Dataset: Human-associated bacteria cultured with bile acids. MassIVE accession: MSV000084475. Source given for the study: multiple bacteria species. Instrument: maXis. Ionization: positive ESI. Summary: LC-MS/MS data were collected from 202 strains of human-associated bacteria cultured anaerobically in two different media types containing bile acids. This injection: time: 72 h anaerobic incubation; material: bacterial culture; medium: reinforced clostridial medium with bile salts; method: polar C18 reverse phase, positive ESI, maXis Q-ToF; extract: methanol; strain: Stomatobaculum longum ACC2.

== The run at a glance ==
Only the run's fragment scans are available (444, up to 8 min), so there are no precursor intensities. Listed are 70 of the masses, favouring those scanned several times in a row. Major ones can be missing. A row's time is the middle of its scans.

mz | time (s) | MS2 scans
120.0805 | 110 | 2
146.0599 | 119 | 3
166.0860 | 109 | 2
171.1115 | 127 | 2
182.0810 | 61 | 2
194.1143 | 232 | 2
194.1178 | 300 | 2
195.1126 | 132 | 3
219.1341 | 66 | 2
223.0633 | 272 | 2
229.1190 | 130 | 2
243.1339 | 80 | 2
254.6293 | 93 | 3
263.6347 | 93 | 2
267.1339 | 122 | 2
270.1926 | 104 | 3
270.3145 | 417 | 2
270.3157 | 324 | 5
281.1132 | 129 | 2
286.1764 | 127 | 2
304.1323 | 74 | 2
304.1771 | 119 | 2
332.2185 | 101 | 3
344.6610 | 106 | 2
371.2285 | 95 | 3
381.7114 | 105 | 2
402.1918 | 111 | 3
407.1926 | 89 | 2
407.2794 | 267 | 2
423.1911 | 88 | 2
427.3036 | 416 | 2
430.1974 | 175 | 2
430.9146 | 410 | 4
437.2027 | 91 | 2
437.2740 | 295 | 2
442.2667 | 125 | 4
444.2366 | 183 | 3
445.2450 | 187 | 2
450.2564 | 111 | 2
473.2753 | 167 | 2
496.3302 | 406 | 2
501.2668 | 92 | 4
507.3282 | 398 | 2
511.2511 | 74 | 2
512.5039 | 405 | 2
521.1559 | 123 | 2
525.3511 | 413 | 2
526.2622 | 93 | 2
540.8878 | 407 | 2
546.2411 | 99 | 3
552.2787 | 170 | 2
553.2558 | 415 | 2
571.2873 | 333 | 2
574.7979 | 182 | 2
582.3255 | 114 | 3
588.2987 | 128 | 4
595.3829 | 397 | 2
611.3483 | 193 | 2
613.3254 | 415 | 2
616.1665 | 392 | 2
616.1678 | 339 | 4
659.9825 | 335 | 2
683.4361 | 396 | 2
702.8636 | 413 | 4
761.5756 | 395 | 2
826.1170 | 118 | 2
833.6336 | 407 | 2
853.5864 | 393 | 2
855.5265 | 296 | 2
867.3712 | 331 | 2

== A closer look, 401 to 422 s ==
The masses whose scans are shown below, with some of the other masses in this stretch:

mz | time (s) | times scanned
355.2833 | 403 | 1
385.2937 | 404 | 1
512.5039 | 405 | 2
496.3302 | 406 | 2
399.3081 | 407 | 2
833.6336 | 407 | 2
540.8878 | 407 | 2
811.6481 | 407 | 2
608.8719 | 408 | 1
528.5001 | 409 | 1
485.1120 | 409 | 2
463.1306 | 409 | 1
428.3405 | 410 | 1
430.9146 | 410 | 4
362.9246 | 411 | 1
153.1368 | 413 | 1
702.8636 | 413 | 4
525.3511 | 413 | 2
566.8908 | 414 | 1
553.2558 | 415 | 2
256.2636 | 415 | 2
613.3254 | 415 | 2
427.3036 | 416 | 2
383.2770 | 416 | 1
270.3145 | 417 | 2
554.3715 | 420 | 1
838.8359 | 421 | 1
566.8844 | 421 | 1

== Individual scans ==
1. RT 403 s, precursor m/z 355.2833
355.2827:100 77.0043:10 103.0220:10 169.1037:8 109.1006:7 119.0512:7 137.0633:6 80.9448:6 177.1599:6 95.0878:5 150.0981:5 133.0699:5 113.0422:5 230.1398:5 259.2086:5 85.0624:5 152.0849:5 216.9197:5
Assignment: Ion formula probably C21H39O4+. A better scan would help confirm this.

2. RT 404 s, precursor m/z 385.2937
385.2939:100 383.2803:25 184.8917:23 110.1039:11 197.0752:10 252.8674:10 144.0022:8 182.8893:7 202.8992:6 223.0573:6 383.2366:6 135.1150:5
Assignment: Reads as siloxane background ion. A better scan would help confirm this. Estimated probability 0.88.

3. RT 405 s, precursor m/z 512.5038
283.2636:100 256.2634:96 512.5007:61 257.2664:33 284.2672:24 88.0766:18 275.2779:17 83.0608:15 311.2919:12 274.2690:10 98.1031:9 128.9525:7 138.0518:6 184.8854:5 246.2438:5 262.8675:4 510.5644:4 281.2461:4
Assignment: Ion formula C32H66NO3+; adduct and structure open. A better scan would help confirm this. Estimated probability 0.96.
Peaks:
  88.0766 = C4H10NO+
  246.2438 = C14H32NO2+
  256.2634 = C16H34NO+
  281.2461 = C18H33O2+
  283.2636 = C18H35O2+
  512.5007 = precursor

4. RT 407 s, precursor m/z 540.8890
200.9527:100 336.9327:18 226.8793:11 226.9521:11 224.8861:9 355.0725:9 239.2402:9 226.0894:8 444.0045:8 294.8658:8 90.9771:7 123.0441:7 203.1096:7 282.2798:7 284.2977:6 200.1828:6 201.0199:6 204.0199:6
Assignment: Reads as inorganic or metal-containing ion. A better scan would help confirm this. Estimated probability 0.75.

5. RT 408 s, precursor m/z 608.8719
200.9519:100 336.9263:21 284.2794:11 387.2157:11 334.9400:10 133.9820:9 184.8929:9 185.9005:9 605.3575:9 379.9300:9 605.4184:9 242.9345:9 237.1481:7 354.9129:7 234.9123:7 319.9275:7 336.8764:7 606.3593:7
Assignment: Reads as inorganic or metal-containing ion. Estimated probability 0.65.

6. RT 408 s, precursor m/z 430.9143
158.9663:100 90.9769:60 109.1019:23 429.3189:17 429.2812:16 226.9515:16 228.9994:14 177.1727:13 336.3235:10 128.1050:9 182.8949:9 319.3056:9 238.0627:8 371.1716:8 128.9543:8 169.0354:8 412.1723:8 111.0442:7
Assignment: Reads as salt cluster ion. A better scan would help confirm this. Estimated probability 0.76.

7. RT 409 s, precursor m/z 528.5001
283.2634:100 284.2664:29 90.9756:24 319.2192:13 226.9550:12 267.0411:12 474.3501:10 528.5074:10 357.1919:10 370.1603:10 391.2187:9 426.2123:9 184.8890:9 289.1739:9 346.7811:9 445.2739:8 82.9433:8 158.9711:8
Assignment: Ion formula probably C32H66NO4+. A better scan would help confirm this. Estimated probability 0.86.
Peaks:
  283.2634 = C18H35O2+
Chance of each structure for C32H62O4 [M+NH4]+:
  ethyl 12-dodecanoyloxyoctadecanoate, CCCCCCCCCCCC(=O)OC(CCCCCC)CCCCCCCCCCC(=O)OCC: 12%
  4-tetradecanoyloxybutyl tetradecanoate, CCCCCCCCCCCCCC(=O)OCCCCOC(=O)CCCCCCCCCCCCC: 10%
  diundecan-6-yl decanedioate, CCCCCC(CCCCC)OC(=O)CCCCCCCCC(=O)OC(CCCCC)CCCCC: 6%
  3-tetradecanoyloxybutyl tetradecanoate, CCCCCCCCCCCCCC(=O)OCCC(C)OC(=O)CCCCCCCCCCCCC: 4%
  1-tridecanoyloxyhexyl tridecanoate, CCCCCCCCCCCCC(=O)OC(CCCCC)OC(=O)CCCCCCCCCCCC: 3%
  not listed: 65%

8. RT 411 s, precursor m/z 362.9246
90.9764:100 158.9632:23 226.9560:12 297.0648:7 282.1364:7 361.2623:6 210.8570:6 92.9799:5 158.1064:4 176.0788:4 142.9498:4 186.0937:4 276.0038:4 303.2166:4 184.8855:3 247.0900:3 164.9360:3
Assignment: Reads as salt cluster ion. Estimated probability 0.80.

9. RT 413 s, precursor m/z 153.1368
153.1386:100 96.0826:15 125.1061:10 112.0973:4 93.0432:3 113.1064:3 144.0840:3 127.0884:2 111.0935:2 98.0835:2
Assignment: Mass differences fit C2H4 to 125.1061. Low-mass fragments fit 113.1064 C6H13N2+. Formula: undetermined. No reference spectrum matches.

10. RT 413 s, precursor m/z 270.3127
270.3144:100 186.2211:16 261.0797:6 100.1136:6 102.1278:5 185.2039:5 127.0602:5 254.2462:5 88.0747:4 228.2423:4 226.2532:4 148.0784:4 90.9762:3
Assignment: Formula: undetermined. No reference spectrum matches.

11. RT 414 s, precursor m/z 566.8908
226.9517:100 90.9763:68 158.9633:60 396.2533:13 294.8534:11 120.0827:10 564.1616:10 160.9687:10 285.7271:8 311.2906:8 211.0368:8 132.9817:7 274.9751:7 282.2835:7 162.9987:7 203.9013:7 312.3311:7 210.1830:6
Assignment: Reads as salt cluster ion. Estimated probability 0.80.

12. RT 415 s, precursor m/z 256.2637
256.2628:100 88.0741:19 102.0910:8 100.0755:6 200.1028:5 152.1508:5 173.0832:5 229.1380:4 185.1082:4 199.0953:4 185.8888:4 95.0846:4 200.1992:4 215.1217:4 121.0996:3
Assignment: Ion C16H34NO+, likely [M+H]+ of C16H33NO; structure open.

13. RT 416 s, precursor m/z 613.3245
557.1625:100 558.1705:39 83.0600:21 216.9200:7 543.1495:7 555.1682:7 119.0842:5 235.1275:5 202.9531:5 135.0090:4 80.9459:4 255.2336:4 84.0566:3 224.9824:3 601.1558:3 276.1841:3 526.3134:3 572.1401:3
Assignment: Ion formula probably C34H37N12+. A better scan would help confirm this. Much of the strong signal is not assigned to this ion.

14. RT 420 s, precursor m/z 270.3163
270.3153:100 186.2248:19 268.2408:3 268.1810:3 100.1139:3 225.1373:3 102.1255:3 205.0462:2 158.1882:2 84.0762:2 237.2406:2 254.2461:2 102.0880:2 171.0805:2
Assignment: Ion formula probably C18H40N+.

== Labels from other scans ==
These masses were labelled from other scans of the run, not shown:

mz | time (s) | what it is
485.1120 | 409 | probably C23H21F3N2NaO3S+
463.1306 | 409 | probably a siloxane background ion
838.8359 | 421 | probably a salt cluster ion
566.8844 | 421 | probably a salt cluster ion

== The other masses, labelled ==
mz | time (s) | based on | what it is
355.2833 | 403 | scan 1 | tentatively C21H39O4+
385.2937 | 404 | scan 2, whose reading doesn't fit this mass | no label
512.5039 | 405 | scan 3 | probably C32H66NO3+
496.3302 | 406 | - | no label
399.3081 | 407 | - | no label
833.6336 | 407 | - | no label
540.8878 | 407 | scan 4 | probably an inorganic or metal-containing ion
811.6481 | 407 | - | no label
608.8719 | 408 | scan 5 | probably an inorganic or metal-containing ion
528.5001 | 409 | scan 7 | tentatively C32H66NO4+
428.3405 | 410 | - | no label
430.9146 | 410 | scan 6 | probably a salt cluster ion
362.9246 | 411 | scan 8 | probably a salt cluster ion
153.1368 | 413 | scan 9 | no label
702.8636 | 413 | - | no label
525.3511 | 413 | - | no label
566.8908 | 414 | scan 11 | probably a salt cluster ion
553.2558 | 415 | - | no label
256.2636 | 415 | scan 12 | probably C16H33NO [M+H]+
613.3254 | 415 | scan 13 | tentatively C34H37N12+ (the spectrum may be mixed)
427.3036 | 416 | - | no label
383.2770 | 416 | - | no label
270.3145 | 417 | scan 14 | tentatively C18H40N+
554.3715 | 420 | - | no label